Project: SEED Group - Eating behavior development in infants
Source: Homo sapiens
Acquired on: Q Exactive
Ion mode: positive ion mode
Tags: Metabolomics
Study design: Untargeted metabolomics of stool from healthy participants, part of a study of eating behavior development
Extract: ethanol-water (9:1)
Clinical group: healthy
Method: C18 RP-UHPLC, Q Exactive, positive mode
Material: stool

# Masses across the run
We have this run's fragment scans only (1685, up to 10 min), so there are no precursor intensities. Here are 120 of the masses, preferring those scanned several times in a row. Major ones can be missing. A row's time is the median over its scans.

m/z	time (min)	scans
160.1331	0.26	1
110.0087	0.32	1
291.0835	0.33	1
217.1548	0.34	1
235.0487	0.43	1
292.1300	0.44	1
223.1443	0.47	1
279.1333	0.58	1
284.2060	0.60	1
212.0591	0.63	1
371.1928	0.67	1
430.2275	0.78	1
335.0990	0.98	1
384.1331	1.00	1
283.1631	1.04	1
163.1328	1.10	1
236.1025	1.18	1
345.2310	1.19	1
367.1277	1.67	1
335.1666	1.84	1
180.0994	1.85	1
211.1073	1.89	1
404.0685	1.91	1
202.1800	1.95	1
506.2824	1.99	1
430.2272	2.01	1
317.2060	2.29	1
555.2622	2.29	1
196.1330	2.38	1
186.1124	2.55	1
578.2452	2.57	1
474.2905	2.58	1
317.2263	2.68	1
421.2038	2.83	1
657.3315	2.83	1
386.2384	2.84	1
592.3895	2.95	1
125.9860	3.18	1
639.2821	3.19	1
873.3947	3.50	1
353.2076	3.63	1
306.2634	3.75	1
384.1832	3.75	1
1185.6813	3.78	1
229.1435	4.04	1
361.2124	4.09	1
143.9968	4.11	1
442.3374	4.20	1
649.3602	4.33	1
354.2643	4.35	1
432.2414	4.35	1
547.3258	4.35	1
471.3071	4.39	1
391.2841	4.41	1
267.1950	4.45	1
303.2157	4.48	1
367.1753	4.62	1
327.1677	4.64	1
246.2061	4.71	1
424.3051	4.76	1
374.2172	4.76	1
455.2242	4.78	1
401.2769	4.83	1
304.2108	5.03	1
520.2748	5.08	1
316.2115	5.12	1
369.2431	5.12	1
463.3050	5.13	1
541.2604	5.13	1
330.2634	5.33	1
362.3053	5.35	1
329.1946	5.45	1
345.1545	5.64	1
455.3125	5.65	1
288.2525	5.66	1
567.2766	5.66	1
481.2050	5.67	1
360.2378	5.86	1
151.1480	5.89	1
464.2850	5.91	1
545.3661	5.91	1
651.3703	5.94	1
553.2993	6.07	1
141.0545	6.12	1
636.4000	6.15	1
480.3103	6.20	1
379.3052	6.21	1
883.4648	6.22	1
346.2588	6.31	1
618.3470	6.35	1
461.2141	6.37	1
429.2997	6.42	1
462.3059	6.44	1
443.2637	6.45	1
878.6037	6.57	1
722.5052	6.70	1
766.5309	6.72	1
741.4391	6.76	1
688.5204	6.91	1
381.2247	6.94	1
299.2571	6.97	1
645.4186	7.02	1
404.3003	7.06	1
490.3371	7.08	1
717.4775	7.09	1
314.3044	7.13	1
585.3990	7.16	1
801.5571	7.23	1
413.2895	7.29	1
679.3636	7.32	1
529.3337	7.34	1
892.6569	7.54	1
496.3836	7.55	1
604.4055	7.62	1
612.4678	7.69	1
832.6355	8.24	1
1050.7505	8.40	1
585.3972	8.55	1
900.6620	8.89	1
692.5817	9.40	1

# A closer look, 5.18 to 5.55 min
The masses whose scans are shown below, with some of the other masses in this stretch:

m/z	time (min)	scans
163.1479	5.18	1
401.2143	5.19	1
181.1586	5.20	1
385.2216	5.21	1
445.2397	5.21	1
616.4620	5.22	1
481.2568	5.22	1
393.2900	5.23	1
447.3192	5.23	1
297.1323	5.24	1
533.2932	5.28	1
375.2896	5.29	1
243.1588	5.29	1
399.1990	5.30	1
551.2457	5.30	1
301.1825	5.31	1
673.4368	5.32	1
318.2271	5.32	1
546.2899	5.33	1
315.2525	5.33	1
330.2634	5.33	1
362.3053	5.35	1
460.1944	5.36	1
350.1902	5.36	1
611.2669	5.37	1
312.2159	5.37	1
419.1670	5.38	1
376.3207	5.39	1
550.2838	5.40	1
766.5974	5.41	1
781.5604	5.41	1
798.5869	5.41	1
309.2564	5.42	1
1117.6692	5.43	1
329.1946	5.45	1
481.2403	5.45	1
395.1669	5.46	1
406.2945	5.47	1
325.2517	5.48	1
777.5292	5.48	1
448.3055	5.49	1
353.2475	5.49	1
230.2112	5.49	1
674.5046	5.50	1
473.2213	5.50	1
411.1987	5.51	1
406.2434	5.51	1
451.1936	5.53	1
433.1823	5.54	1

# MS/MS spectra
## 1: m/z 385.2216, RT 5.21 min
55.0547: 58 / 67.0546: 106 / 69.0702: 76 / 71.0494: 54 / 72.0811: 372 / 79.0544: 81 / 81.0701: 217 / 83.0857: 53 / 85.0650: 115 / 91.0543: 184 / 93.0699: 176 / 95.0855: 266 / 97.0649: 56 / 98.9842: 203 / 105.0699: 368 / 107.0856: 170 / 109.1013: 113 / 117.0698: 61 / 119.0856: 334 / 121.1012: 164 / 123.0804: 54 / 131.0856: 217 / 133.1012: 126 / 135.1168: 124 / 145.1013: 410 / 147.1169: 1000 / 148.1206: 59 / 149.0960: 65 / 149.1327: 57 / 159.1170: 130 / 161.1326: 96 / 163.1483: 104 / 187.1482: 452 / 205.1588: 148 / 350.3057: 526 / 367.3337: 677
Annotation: Likely formula C20H32O7 ([M+H]+, ion C20H33O7+).
Peak formulas, by exact mass: m/z 55.0547 C4H7+ | m/z 67.0546 C5H7+ | m/z 69.0702 C5H9+ | m/z 71.0494 C4H7O+ | m/z 79.0544 C6H7+ | m/z 81.0701 C6H9+ | m/z 83.0857 C6H11+ | m/z 85.0650 C5H9O+ | m/z 91.0543 C7H7+ | m/z 93.0699 C7H9+ | m/z 95.0855 C7H11+ | m/z 97.0649 C6H9O+ | m/z 105.0699 C8H9+ | m/z 107.0856 C8H11+ | m/z 109.1013 C8H13+ | m/z 117.0698 C9H9+ | m/z 119.0856 C9H11+ | m/z 121.1012 C9H13+ | m/z 123.0804 C8H11O+ | m/z 131.0856 C10H11+ | m/z 133.1012 C10H13+ | m/z 135.1168 C10H15+ | m/z 145.1013 C11H13+ | m/z 147.1169 C11H15+ | m/z 149.0960 C10H13O+ | m/z 149.1327 C11H17+ | m/z 159.1170 C12H15+ | m/z 161.1326 C12H17+ | m/z 163.1483 C12H19+ | m/z 187.1482 C14H19+ | m/z 205.1588 C14H21O+

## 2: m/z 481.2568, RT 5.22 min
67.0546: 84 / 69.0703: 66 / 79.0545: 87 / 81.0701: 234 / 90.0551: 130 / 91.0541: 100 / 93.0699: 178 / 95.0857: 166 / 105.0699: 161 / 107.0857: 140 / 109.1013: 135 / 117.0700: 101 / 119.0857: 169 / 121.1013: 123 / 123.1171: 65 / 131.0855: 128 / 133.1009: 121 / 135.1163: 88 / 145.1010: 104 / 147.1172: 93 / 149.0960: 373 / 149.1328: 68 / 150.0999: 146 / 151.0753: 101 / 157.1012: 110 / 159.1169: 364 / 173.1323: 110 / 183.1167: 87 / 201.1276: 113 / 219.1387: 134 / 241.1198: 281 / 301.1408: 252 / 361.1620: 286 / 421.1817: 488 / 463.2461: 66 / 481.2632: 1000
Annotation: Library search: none. Formula: undetermined. Mass differences fit H2O to 463.2461. Small ions: 173.1323 C13H17+, 159.1169 C12H15+, 157.1012 C12H13+, 149.1328 C11H17+, 147.1172 C11H15+, 145.1010 C11H13+, 135.1163 C10H15+, 133.1009 C10H13+, 131.0855 C10H11+, 123.1171 C9H15+, 121.1013 C9H13+, 119.0857 C9H11+, 117.0700 C9H9+, 109.1013 C8H13+, 107.0857 C8H11+, 105.0699 C8H9+, 95.0857 C7H11+, 93.0699 C7H9+, 91.0541 C7H7+, 90.0551 C3H8NO2+, 81.0701 C6H9+, 79.0545 C6H7+, 69.0703 C5H9+, 67.0546 C5H7+. Often a marker: 91.0541 (benzyl or tropylium); isomers are possible.

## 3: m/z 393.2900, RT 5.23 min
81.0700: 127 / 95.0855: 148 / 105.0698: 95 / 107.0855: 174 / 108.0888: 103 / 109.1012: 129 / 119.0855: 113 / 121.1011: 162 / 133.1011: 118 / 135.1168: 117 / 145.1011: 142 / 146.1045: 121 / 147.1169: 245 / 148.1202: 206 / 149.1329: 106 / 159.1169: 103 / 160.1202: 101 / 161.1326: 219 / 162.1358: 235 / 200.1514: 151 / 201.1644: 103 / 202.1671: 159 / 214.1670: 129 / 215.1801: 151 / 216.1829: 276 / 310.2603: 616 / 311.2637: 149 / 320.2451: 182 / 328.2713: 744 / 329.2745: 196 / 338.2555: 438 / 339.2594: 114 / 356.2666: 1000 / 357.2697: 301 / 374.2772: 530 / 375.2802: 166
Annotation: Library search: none. Formula: undetermined. Small ions: 161.1326 C12H17+, 159.1169 C12H15+, 149.1329 C11H17+, 147.1169 C11H15+, 145.1011 C11H13+, 135.1168 C10H15+, 133.1011 C10H13+, 121.1011 C9H13+, 119.0855 C9H11+, 109.1012 C8H13+, 107.0855 C8H11+, 105.0698 C8H9+, 95.0855 C7H11+, 81.0700 C6H9+.

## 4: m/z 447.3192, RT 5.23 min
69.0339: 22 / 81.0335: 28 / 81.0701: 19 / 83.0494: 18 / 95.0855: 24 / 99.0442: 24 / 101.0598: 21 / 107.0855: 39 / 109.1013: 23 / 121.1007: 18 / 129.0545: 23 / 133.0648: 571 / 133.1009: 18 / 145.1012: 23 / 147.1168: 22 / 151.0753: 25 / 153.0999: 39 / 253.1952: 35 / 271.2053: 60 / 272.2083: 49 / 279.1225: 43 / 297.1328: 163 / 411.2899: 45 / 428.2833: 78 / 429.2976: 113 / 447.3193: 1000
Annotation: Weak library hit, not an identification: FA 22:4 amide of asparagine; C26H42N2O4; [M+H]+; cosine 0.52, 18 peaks. Formula: undetermined. Small ions: 107.0855 C8H11+.

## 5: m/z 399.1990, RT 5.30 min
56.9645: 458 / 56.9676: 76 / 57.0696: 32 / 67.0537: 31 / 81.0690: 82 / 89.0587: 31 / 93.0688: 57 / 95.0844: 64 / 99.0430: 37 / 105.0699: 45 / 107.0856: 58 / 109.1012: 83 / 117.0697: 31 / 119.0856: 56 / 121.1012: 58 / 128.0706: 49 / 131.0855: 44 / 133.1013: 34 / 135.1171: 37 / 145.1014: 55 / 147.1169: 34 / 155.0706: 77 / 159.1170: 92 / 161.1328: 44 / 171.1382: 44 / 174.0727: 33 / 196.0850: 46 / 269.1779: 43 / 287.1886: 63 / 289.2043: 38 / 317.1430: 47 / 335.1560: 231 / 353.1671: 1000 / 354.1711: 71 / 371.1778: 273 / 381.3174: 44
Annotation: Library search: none. Formula: undetermined. Small ions: 159.1170 C12H15+, 155.0706 C8H11O3+, 145.1014 C11H13+, 121.1012 C9H13+, 119.0856 C9H11+, 109.1012 C8H13+, 107.0856 C8H11+, 81.0690 C6H9+.

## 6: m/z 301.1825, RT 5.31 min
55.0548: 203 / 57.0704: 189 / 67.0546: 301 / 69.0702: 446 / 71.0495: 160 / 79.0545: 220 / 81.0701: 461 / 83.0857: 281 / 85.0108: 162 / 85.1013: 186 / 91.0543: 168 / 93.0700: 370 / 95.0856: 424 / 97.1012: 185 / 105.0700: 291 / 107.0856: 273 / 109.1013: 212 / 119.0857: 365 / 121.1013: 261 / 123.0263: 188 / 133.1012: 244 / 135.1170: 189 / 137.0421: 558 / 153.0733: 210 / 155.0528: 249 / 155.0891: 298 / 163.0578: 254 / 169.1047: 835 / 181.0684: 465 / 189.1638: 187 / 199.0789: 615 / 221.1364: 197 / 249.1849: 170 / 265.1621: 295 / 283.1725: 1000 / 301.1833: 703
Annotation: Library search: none. Formula candidates: C16H29O3S+, score 0.89. Under C16H29O3S+: fragments: 283.1725 C16H27O2S+, 265.1621 C16H25OS+, 249.1849 C16H25O2+, 199.0789 C10H15O2S+, 189.1638 C14H21+, 169.1047 C10H17S+, 163.0578 C10H11S+, 155.0891 C9H15S+, 155.0528 C8H11OS+, 153.0733 C9H13S+, 137.0421 C8H9S+, 135.1170 C10H15+, 133.1012 C10H13+, 123.0263 C7H7S+, 121.1013 C9H13+, 119.0857 C9H11+, 109.1013 C8H13+, 107.0856 C8H11+, 105.0700 C8H9+, 97.1012 C7H13+, 95.0856 C7H11+, 93.0700 C7H9+, 91.0543 C7H7+, 85.1013 C6H13+, 85.0108 C4H5S+, 83.0857 C6H11+, 81.0701 C6H9+, 79.0545 C6H7+, 71.0495 C4H7O+, 69.0702 C5H9+, 67.0546 C5H7+, 57.0704 C4H9+, 55.0548 C4H7+. Mass differences fit H2O to 283.1725, 2 H2O to 265.1621.

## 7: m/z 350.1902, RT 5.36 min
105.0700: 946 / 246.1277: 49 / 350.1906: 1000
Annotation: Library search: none. Formula candidates: C26H24N+, score 0.80; C18H28N3O2S+, score 0.14. Under C26H24N+: peaks explained: 246.1277 C18H16N+, 105.0700 C8H9+.

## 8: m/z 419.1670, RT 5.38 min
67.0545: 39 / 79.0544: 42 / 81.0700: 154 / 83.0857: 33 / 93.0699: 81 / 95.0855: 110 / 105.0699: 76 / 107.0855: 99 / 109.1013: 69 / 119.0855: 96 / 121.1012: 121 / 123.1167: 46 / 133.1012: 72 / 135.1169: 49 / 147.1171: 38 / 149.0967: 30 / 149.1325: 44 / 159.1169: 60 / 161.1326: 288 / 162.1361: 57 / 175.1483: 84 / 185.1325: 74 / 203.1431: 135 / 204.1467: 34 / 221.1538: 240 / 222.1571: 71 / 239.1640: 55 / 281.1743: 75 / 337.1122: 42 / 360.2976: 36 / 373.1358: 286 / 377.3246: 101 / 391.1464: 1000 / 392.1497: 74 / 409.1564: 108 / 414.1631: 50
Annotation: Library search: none. Formula candidates: C17H27N2O10+, score 0.08. Small ions: 161.1326 C12H17+, 159.1169 C12H15+, 133.1012 C10H13+, 121.1012 C9H13+, 119.0855 C9H11+, 109.1013 C8H13+, 107.0855 C8H11+, 105.0699 C8H9+, 95.0855 C7H11+, 93.0699 C7H9+, 81.0700 C6H9+.

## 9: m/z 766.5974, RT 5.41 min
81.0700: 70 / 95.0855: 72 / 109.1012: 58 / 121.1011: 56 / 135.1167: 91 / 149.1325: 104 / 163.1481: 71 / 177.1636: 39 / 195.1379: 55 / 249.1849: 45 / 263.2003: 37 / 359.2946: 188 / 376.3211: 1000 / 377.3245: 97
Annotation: Ion formula probably C48H80NO6+.
Peak formulas, by exact mass: m/z 81.0700 C6H9+ | m/z 95.0855 C7H11+ | m/z 109.1012 C8H13+ | m/z 121.1011 C9H13+ | m/z 135.1167 C10H15+ | m/z 149.1325 C11H17+ | m/z 163.1481 C12H19+ | m/z 195.1379 C12H19O2+ | m/z 249.1849 C16H25O2+ | m/z 359.2946 C24H39O2+ | m/z 376.3211 C24H42NO2+

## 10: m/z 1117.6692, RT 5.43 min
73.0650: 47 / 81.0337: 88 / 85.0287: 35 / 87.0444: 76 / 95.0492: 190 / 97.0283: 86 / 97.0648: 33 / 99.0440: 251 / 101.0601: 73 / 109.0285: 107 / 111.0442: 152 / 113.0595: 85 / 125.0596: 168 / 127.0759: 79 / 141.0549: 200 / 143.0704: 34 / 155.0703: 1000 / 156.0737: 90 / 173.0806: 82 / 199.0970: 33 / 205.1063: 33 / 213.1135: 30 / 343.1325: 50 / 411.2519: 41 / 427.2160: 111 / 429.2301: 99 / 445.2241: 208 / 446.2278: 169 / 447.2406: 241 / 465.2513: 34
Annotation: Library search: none. Formula: undetermined. Small ions: 141.0549 C7H9O3+, 127.0759 C7H11O2+, 111.0442 C6H7O2+, 109.0285 C6H5O2+, 101.0601 C5H9O2+, 95.0492 C6H7O+, 87.0444 C4H7O2+, 81.0337 C5H5O+.

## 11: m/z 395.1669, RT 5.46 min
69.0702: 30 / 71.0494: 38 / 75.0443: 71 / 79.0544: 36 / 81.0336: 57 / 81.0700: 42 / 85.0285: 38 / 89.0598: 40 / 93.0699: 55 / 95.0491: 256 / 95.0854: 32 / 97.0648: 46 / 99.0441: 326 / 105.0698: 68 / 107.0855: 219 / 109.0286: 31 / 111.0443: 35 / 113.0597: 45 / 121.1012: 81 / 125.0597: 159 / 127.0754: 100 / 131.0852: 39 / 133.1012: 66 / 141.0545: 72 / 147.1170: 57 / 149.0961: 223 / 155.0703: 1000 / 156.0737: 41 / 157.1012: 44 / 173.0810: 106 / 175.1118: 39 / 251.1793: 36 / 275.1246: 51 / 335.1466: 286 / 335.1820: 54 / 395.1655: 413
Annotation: Likely formula C18H28O8 ([M+Na]+, ion C18H28NaO8+).
Peak formulas, by exact mass: m/z 75.0443 C3H7O2+ | m/z 81.0336 C5H5O+ | m/z 81.0700 C6H9+ | m/z 93.0699 C7H9+ | m/z 95.0491 C6H7O+ | m/z 97.0648 C6H9O+ | m/z 99.0441 C5H7O2+ | m/z 105.0698 C8H9+ | m/z 107.0855 C8H11+ | m/z 113.0597 C6H9O2+ | m/z 121.1012 C9H13+ | m/z 125.0597 C7H9O2+ | m/z 127.0754 C7H11O2+ | m/z 133.1012 C10H13+ | m/z 141.0545 C7H9O3+ | m/z 147.1170 C11H15+ | m/z 149.0961 C10H13O+ | m/z 155.0703 C8H11O3+ | m/z 157.1012 C12H13+ | m/z 173.0810 C8H13O4+ | m/z 275.1246 C14H20NaO4+ | m/z 335.1466 C16H24NaO6+ loss of C2H4O2 | m/z 395.1655 C18H28NaO8+ precursor

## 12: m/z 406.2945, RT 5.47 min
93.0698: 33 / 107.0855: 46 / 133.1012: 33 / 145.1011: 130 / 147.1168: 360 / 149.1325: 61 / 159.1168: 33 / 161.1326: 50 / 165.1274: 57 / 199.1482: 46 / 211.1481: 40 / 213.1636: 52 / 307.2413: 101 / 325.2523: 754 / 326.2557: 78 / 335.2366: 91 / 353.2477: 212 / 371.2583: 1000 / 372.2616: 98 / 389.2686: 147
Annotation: The ion is C24H40NO4+.
Peak formulas, by exact mass: m/z 107.0855 C8H11+ | m/z 145.1011 C11H13+ | m/z 147.1168 C11H15+ | m/z 149.1325 C11H17+ | m/z 161.1326 C12H17+ | m/z 165.1274 C11H17O+ | m/z 199.1482 C15H19+ | m/z 211.1481 C16H19+ | m/z 213.1636 C16H21+ | m/z 307.2413 C23H31+ | m/z 325.2523 C23H33O+ | m/z 335.2366 C24H31O+ | m/z 353.2477 C24H33O2+ loss of 2 H2O + NH3 | m/z 371.2583 C24H35O3+ loss of H2O + NH3 | m/z 389.2686 C24H37O4+ loss of NH3

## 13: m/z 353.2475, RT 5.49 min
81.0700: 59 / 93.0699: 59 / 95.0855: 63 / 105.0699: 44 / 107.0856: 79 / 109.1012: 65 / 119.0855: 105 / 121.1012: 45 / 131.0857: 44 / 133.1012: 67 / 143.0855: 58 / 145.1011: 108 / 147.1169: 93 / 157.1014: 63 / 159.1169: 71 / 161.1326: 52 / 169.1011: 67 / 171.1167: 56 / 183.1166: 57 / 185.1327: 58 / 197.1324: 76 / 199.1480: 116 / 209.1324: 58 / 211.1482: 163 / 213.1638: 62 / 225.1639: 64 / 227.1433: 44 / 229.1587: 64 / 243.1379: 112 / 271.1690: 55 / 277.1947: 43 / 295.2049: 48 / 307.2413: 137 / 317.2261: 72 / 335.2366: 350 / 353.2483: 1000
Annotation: The ion is C24H33O2+. Class: Steroids and steroid derivatives. Possibly formed in the source.
Peak formulas, by exact mass: m/z 81.0700 C6H9+ | m/z 93.0699 C7H9+ | m/z 95.0855 C7H11+ | m/z 105.0699 C8H9+ | m/z 107.0856 C8H11+ | m/z 109.1012 C8H13+ | m/z 119.0855 C9H11+ | m/z 121.1012 C9H13+ | m/z 131.0857 C10H11+ | m/z 133.1012 C10H13+ | m/z 143.0855 C11H11+ | m/z 145.1011 C11H13+ | m/z 147.1169 C11H15+ | m/z 157.1014 C12H13+ | m/z 159.1169 C12H15+ | m/z 161.1326 C12H17+ | m/z 169.1011 C13H13+ | m/z 171.1167 C13H15+ | m/z 183.1166 C14H15+ | m/z 185.1327 C14H17+ | m/z 197.1324 C15H17+ | m/z 199.1480 C15H19+ | m/z 209.1324 C16H17+ | m/z 211.1482 C16H19+ | m/z 213.1638 C16H21+ | m/z 225.1639 C17H21+ | m/z 227.1433 C16H19O+ | m/z 229.1587 C16H21O+ | m/z 243.1379 C16H19O2+ | m/z 271.1690 C18H23O2+ loss of C6H10 | m/z 277.1947 C21H25+ loss of C3H8O2 | m/z 295.2049 C21H27O+ loss of C3H6O | m/z 307.2413 C23H31+ loss of CH2O2 | m/z 317.2261 C24H29+ loss of 2 H2O | m/z 335.2366 C24H31O+ loss of H2O | m/z 353.2483 C24H33O2+ precursor

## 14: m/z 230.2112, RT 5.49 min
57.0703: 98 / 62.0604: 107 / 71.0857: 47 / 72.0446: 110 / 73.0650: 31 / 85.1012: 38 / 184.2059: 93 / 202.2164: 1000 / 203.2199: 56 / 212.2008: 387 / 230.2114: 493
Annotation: Likely formula C13H27NO2 ([M+H]+, ion C13H28NO2+).
Peak formulas, by exact mass: m/z 57.0703 C4H9+ | m/z 62.0604 C2H8NO+ | m/z 71.0857 C5H11+ | m/z 72.0446 C3H6NO+ | m/z 184.2059 C12H26N+ loss of CH2O2 | m/z 202.2164 C12H28NO+ loss of CO | m/z 212.2008 C13H26NO+ loss of H2O | m/z 230.2114 C13H28NO2+ precursor

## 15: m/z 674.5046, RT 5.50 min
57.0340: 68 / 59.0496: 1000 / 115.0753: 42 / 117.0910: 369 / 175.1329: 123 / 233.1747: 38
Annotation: Best structure, with high confidence: PPG (11), CC(O)COC(C)COC(C)COC(C)COC(C)COC(C)COC(C)COC(C)COC(C)COC(C)COC(C)CO (C33H68O12, [M+NH4]+).
Candidates for C33H68O12 [M+NH4]+, with the chance of each: PPG (11), CC(O)COC(C)COC(C)COC(C)COC(C)COC(C)COC(C)COC(C)COC(C)COC(C)COC(C)CO, p=0.94 | none of these, p=0.06
Peak formulas, by exact mass: m/z 57.0340 C3H5O+ | m/z 59.0496 C3H7O+ | m/z 115.0753 C6H11O2+ | m/z 117.0910 C6H13O2+ | m/z 175.1329 C9H19O3+

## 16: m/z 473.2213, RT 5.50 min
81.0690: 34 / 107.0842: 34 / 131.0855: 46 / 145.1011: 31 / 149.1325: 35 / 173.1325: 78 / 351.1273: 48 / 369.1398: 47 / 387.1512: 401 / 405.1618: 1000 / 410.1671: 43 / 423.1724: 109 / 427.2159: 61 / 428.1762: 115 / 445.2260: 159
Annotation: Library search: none. Formula candidates: C32H29N2O2+, score 0.46. Mass differences fit CO to 445.2260. Small ions: 173.1325 C13H17+.

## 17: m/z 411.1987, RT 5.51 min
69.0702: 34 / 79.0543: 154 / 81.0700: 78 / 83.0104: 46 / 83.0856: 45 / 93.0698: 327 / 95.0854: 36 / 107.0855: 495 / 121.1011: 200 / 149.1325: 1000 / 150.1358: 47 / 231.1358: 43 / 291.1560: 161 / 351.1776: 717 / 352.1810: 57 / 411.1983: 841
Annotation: Likely formula C19H32O8 ([M+Na]+, ion C19H32NaO8+).
Peak formulas, by exact mass: m/z 79.0543 C6H7+ | m/z 81.0700 C6H9+ | m/z 83.0104 C2H4NaO2+ | m/z 83.0856 C6H11+ | m/z 93.0698 C7H9+ | m/z 107.0855 C8H11+ | m/z 121.1011 C9H13+ | m/z 149.1325 C11H17+ | m/z 231.1358 C13H20NaO2+ | m/z 291.1560 C15H24NaO4+ | m/z 351.1776 C17H28NaO6+ loss of C2H4O2 | m/z 411.1983 C19H32NaO8+ precursor

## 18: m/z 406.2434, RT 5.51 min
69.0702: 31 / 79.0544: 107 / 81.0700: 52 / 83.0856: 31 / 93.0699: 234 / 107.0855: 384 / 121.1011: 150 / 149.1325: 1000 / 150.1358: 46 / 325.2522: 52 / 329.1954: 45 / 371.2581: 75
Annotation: Elutes with scan 17, and together they fit one molecule, C19H32O8, as [M+Na]+ there and [M+NH4]+ here. So this ion is probably C19H36NO8+.
Peak formulas, by exact mass: m/z 79.0544 C6H7+ | m/z 81.0700 C6H9+ | m/z 93.0699 C7H9+ | m/z 107.0855 C8H11+ | m/z 121.1011 C9H13+ | m/z 149.1325 C11H17+ | m/z 329.1954 C17H29O6+ loss of C2H7NO2

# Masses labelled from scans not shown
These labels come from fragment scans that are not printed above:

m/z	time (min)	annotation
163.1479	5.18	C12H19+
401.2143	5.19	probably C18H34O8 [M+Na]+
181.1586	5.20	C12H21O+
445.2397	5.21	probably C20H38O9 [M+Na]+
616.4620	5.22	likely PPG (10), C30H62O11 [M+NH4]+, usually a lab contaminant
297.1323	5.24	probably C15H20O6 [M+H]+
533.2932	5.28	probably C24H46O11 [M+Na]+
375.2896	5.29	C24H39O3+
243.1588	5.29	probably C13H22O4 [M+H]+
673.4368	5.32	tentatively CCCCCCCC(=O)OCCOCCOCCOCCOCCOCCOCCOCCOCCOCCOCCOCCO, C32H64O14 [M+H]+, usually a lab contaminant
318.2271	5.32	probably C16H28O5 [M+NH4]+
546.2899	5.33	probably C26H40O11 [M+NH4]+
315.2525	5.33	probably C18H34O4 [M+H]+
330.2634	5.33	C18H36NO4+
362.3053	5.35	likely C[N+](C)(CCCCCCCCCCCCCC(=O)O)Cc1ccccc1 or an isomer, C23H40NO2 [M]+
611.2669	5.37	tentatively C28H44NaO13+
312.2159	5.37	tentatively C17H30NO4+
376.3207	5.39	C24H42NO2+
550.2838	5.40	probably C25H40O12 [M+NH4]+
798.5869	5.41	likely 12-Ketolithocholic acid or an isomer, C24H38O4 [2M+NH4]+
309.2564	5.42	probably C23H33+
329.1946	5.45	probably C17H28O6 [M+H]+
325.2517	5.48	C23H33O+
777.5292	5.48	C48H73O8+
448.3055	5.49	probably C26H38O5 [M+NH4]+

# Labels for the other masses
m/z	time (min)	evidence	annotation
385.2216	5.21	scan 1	probably C20H32O7 [M+H]+
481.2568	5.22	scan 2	unlabelled
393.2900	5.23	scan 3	unlabelled
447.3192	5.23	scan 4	unlabelled
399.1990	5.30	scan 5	unlabelled
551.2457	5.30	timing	probably [M+Na]+ of the molecule that gives 546.2899 (C26H40O11)
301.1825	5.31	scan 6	unlabelled
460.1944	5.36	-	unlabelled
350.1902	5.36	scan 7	unlabelled
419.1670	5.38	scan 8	unlabelled
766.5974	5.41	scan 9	tentatively C48H80NO6+
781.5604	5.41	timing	probably [2M+H]+ of the molecule that gives 798.5869 (likely 12-Ketolithocholic acid or an isomer)
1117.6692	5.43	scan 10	unlabelled
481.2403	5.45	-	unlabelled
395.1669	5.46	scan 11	probably C18H28O8 [M+Na]+
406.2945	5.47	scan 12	C24H40NO4+
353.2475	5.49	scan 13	C24H33O2+
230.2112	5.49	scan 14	probably C13H27NO2 [M+H]+
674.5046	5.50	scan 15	PPG (11), C33H68O12 [M+NH4]+, usually a lab contaminant
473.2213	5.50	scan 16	unlabelled
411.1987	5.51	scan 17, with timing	probably [M+Na]+ of the molecule that gives 406.2434 (C19H32O8)
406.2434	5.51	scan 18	probably C19H32O8 [M+NH4]+
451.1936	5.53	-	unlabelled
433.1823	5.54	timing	probably [M+2Na-H]+ of the molecule that gives 406.2434 (C19H32O8)

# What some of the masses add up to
- At 5.33 min, 2 masses probably come from one molecule, C26H40O11: 546.2899 [M+NH4]+ and 551.2457 [M+Na]+.
- At 5.41 min, 2 masses probably come from one molecule, likely 12-Ketolithocholic acid or an isomer (C24H38O4): 798.5869 [2M+NH4]+ and 781.5604 [2M+H]+.
- At 5.51 min, 3 masses probably come from one molecule, C19H32O8: 406.2434 [M+NH4]+, 411.1987 [M+Na]+ and 433.1823 [M+2Na-H]+.